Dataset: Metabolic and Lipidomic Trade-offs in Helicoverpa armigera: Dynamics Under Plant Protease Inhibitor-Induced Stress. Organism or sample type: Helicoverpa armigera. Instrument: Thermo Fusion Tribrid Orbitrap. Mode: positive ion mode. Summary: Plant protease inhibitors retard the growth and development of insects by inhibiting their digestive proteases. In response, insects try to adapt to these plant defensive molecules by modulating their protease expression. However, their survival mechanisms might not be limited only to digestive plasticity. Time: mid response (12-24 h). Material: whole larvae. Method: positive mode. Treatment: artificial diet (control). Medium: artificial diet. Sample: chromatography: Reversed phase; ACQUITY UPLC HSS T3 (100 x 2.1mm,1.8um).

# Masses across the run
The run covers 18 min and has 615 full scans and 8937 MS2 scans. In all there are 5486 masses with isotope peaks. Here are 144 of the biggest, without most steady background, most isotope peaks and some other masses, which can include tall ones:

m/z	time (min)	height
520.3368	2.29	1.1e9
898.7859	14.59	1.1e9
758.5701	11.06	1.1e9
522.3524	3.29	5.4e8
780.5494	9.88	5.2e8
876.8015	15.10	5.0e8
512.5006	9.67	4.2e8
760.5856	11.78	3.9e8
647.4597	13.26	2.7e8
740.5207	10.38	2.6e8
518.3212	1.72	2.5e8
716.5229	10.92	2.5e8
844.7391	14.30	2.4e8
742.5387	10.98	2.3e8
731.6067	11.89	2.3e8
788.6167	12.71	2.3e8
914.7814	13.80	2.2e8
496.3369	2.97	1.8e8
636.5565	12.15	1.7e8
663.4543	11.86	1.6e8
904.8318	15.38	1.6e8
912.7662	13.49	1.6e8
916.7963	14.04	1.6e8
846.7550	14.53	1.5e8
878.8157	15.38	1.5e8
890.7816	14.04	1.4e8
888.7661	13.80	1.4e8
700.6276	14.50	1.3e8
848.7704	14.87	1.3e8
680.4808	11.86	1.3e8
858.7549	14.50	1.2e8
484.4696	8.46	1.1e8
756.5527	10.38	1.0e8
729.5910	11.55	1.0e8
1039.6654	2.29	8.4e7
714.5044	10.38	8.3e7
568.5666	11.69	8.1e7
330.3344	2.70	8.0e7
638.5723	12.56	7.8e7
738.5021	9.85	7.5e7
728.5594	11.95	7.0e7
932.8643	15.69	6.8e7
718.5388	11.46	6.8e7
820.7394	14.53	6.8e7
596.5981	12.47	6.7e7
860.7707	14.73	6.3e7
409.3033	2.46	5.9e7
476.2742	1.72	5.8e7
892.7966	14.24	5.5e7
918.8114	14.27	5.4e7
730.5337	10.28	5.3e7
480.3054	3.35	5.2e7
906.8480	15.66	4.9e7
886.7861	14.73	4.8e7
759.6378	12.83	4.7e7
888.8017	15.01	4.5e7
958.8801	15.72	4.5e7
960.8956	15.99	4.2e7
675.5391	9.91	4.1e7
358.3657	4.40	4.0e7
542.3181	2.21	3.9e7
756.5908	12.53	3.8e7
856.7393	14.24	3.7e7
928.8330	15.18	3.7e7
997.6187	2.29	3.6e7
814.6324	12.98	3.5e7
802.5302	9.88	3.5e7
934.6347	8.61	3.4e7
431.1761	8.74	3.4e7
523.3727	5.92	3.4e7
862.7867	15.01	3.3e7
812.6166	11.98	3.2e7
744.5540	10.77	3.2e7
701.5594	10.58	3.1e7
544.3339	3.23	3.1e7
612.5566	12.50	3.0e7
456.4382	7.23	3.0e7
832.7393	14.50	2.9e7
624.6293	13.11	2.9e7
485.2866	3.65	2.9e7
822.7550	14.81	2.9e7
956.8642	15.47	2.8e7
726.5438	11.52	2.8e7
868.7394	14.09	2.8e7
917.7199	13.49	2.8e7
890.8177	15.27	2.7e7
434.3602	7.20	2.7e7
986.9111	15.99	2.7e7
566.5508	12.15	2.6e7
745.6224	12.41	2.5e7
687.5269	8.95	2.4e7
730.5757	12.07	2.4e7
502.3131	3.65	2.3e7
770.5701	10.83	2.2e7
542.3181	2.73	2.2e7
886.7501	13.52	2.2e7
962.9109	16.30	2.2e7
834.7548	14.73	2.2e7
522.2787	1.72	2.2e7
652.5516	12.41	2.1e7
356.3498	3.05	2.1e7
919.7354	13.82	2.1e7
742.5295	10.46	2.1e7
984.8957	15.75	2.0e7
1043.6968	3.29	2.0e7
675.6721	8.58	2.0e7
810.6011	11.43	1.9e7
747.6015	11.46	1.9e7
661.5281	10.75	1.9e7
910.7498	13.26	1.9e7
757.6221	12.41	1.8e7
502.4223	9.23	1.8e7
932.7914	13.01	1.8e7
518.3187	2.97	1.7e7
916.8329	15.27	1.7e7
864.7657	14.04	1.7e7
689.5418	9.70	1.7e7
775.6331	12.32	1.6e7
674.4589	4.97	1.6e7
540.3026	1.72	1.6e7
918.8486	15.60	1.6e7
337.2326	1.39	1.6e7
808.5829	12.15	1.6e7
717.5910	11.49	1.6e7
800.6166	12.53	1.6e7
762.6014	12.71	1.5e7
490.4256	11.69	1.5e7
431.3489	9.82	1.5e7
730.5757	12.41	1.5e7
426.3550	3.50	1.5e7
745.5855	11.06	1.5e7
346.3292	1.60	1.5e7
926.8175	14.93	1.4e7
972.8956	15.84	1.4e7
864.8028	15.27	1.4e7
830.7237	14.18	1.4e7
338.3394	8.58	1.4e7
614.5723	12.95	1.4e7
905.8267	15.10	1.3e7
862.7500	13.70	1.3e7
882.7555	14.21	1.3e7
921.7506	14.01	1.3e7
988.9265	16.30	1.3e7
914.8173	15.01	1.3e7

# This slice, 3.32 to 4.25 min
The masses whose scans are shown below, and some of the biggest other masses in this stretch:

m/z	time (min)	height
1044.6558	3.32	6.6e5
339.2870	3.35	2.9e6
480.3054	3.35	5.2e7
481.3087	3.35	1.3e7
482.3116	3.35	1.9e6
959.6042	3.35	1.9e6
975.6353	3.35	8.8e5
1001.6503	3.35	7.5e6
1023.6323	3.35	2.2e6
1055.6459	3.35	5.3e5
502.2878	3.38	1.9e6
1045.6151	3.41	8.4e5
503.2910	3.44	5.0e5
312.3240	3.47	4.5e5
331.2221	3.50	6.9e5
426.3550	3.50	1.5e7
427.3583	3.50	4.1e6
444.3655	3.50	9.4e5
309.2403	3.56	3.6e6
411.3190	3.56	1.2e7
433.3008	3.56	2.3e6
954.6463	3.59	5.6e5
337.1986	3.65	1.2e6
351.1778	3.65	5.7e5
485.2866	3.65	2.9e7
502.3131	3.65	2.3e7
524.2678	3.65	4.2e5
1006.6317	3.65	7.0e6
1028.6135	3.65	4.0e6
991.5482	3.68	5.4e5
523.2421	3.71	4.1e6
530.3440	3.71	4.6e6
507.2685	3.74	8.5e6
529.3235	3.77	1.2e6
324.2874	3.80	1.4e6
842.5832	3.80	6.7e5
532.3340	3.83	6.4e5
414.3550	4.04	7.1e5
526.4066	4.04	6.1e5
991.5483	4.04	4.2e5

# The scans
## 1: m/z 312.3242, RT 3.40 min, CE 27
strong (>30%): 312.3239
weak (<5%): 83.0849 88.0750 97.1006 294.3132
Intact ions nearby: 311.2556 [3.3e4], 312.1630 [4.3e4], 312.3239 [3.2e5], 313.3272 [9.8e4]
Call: Ion formula C20H42NO+; adduct and structure open.
Candidates for C20H41NO [M+H]+, with the chance of each:
  0.27 2-[[(Z)-octadec-9-enyl]amino]ethanol, CCCCCCCCC=CCCCCCCCCNCCO
  0.73 none of these

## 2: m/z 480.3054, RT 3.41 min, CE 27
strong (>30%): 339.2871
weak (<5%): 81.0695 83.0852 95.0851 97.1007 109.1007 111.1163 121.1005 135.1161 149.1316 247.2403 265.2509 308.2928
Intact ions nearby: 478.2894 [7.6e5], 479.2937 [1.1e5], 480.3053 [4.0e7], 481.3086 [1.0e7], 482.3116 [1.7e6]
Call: Ion formula C23H47NO7P+; adduct and structure open. Likely class: Glycerophospholipids.

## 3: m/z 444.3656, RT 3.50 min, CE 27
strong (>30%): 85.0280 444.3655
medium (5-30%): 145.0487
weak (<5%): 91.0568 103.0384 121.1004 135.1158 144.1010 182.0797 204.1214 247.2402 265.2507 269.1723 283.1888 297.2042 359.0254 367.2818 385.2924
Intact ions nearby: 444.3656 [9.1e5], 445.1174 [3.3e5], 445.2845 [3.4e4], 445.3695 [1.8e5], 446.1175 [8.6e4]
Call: Assigned ions: 145.0487 C6H9O4+, 144.1010 C7H14NO2+, 85.0280 C4H5O2+. Ion formula C25H50NO5+; adduct and structure open. Likely class: Fatty Acyls.

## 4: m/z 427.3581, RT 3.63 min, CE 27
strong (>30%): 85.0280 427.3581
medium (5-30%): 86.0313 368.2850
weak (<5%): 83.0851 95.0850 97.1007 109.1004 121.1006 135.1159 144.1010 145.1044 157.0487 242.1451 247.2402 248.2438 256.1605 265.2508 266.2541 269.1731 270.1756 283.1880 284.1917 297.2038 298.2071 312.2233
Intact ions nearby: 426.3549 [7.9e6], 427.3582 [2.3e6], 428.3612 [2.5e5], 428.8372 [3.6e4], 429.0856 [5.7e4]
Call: Ion formula probably C25H48NO4+. The selected precursor is its M+1 isotope peak.

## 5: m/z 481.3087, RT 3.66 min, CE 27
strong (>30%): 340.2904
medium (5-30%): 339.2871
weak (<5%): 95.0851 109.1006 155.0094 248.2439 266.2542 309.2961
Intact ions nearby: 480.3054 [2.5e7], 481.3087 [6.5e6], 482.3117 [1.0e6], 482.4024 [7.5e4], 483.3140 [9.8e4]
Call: Mass differences fit C2H8NO4P to 340.2904. Ion formula probably C23H47NO7P+. The selected precursor is its M+1 isotope peak.

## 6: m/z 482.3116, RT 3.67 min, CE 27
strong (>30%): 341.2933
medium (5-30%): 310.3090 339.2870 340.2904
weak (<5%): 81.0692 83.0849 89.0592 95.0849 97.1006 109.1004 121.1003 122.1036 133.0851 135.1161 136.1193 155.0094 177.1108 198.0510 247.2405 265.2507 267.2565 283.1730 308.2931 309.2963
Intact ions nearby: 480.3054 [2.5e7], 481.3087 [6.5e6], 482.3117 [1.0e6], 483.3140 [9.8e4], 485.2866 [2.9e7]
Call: Mass differences fit C2H8NO4P to 341.2933. Tentatively the lipid LPE 18:1 (C23H46NO7P, [M+H]+). The selected precursor is its M+2 isotope peak.

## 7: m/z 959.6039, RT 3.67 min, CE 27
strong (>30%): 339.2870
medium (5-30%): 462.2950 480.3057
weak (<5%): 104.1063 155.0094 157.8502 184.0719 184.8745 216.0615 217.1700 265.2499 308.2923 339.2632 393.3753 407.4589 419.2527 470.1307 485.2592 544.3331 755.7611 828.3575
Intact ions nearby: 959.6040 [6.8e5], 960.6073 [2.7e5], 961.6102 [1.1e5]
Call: This mass peaks at the same time as that of scan 2, and together they fit one molecule, C23H46NO7P, as [M+H]+ there and [2M+H]+ here. That would make the ion C46H93N2O14P2+.

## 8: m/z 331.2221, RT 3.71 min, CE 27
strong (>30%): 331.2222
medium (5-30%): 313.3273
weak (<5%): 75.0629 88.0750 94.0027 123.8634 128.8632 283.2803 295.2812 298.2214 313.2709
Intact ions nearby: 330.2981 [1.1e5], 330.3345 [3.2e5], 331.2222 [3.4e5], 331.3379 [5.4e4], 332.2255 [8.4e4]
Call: Ion formula probably C19H32NaO3+. Another ion of the same compound would help confirm this.

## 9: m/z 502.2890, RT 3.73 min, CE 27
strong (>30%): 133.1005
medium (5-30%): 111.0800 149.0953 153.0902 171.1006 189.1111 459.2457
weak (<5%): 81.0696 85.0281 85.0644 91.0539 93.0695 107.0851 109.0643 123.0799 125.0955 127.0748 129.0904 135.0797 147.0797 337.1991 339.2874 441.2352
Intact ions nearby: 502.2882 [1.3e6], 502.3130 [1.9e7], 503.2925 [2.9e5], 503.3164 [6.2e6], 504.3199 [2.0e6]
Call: This mass peaks at the same time as that of scan 2, and together they fit one molecule, C23H46NO7P, as [M+H]+ there and [M+Na]+ here. The ion is then C23H46NNaO7P+.

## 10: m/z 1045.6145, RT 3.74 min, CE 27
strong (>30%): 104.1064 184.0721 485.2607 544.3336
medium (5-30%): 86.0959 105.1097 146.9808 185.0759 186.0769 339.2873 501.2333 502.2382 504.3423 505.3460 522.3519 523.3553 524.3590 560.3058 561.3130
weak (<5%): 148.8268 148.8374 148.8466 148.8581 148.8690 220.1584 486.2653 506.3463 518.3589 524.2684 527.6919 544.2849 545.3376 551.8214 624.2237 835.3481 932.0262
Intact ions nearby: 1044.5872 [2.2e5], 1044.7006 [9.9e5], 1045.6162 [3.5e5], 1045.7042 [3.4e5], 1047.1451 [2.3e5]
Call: By mass alone: 104.1064 C5H14NO+, 86.0959 C5H12N+. The spectrum may be mixed.

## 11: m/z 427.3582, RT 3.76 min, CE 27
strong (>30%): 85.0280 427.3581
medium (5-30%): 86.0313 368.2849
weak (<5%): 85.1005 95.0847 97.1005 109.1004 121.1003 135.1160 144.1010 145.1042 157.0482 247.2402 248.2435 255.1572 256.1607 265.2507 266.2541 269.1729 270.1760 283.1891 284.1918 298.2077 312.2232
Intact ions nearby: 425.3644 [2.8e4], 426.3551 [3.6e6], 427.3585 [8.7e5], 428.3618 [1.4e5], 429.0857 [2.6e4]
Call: Ion formula probably C25H48NO4+. The selected precursor is its M+1 isotope peak.

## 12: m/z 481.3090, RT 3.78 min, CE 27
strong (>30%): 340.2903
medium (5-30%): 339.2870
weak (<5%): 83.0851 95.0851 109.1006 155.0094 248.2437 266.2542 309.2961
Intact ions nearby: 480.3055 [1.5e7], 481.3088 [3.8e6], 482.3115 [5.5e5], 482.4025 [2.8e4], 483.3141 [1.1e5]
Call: Mass differences fit C2H8NO4P to 340.2903. Ion formula probably C23H47NO7P+. The selected precursor is its M+1 isotope peak.

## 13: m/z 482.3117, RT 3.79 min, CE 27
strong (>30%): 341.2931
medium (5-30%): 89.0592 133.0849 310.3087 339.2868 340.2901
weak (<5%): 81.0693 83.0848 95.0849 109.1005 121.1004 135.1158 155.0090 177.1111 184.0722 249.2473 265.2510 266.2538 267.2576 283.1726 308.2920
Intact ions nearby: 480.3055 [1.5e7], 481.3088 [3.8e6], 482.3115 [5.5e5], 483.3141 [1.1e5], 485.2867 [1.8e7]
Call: Mass differences fit C2H8NO4P to 341.2931. Tentatively the lipid LPE 18:1 (C23H46NO7P, [M+H]+). The selected precursor is its M+2 isotope peak.

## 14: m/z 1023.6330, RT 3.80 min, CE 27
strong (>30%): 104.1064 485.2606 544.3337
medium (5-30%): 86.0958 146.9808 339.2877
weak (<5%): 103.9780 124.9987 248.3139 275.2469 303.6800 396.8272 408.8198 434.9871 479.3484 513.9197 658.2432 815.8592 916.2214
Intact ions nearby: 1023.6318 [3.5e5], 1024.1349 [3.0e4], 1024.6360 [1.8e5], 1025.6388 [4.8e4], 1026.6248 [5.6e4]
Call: By mass alone: 104.1064 C5H14NO+, 86.0958 C5H12N+.

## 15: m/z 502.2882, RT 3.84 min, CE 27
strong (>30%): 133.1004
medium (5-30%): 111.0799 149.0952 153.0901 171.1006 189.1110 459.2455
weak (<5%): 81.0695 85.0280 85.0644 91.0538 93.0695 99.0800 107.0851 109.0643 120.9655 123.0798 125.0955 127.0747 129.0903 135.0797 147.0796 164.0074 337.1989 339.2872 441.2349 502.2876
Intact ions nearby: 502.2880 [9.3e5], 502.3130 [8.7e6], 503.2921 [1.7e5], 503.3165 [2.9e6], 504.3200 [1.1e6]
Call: This mass peaks at the same time as that of scan 2, and together they fit one molecule, C23H46NO7P, as [M+H]+ there and [M+Na]+ here. The ion is then C23H46NNaO7P+.

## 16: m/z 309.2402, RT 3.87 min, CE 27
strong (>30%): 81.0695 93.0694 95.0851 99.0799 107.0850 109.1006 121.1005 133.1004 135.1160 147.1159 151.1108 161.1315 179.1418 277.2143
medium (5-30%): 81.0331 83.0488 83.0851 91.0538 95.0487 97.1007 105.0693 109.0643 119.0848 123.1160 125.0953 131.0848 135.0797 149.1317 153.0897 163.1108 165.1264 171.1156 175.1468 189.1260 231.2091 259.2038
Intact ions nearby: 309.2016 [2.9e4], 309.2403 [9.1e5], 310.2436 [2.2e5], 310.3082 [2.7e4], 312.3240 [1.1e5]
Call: Likely the lipid FA 18:3;O methyl ester (C19H32O3, [M+H]+).

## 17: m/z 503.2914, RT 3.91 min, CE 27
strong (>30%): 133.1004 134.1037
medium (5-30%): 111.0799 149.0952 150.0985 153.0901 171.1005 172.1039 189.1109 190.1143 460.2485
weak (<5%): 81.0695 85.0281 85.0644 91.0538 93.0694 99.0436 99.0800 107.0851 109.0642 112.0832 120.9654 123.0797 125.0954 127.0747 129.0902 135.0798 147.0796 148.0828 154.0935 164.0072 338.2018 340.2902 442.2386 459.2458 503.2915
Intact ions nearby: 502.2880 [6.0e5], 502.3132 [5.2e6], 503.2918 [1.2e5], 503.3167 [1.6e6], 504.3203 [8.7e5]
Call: Likely the lipid LPE 18:1 (C23H46NO7P, [M+Na]+). The selected precursor is its M+1 isotope peak. The spectrum may be mixed.

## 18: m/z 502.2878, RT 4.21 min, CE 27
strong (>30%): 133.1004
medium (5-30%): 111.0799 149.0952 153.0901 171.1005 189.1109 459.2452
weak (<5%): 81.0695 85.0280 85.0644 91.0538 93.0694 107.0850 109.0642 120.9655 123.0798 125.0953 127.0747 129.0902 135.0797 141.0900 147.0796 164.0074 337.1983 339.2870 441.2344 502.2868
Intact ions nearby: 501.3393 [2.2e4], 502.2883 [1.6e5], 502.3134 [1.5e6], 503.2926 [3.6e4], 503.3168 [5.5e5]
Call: This mass peaks at the same time as that of scan 2, and together they fit one molecule, C23H46NO7P, as [M+H]+ there and [M+Na]+ here. The ion is then C23H46NNaO7P+.

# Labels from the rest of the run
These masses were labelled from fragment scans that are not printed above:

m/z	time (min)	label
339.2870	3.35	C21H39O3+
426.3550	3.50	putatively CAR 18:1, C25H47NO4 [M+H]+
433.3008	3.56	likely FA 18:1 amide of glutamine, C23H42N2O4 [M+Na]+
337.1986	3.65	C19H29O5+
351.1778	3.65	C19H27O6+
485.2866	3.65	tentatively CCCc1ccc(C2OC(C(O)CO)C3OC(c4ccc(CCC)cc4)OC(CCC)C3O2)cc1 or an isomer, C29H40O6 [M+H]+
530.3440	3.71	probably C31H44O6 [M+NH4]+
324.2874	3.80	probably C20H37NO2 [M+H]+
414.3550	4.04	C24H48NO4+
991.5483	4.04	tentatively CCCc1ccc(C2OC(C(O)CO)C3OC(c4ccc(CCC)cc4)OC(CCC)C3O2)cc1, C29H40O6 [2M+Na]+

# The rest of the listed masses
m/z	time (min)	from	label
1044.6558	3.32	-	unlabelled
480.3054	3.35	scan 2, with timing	probably [M+H]+ of the molecule that gives 502.2878 (C23H46NO7P)
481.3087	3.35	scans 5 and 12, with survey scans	probably an isotope peak of 480.3054
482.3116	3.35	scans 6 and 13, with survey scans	probably an isotope peak of 480.3054
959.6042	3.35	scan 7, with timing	probably [2M+H]+ of the molecule that gives 502.2878 (C23H46NO7P)
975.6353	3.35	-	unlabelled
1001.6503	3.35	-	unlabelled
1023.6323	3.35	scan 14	unlabelled
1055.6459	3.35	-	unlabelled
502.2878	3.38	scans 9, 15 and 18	probably C23H46NO7P [M+Na]+ (the spectrum may be mixed)
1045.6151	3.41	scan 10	unlabelled
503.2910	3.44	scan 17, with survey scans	probably an isotope peak of 502.2878
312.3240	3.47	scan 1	C20H42NO+
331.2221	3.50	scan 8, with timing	probably [M+Na]+ of the molecule that gives 309.2403 (likely FA 18:3;O methyl ester)
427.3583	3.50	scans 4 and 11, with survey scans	probably an isotope peak of 426.3550
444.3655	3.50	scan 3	C25H50NO5+
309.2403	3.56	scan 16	likely FA 18:3;O methyl ester, C19H32O3 [M+H]+
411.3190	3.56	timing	probably [M+H]+ of the molecule that gives 433.3008 (likely FA 18:1 amide of glutamine)
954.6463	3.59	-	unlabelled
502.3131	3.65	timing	probably [M+NH4]+ of the molecule that gives 485.2866 (C29H40O6)
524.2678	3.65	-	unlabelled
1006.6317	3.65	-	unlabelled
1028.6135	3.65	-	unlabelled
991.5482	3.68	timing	probably [2M+Na]+ of the molecule that gives 485.2866 (C29H40O6)
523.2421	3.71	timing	probably [M+K]+ of the molecule that gives 485.2866 (C29H40O6)
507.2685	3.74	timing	probably [M+Na]+ of the molecule that gives 485.2866 (C29H40O6)
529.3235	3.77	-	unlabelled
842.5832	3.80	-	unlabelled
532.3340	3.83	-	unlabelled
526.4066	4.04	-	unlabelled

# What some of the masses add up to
- At 3.38 min, 3 masses probably come from one molecule, C23H46NO7P: 502.2878 [M+Na]+, 480.3054 [M+H]+ and 959.6042 [2M+H]+.
- At 3.56 min, 2 masses probably come from one molecule, likely FA 18:3;O methyl ester (C19H32O3): 309.2403 [M+H]+ and 331.2221 [M+Na]+.
- At 3.56 min, 2 masses probably come from one molecule, likely FA 18:1 amide of glutamine (C23H42N2O4): 433.3008 [M+Na]+ and 411.3190 [M+H]+.
- At 3.65 min, 5 masses probably come from one molecule, tentatively CCCc1ccc(C2OC(C(O)CO)C3OC(c4ccc(CCC)cc4)OC(CCC)C3O2)cc1 or an isomer (C29H40O6): 485.2866 [M+H]+, 507.2685 [M+Na]+, 502.3131 [M+NH4]+, 523.2421 [M+K]+ and 991.5482 [2M+Na]+.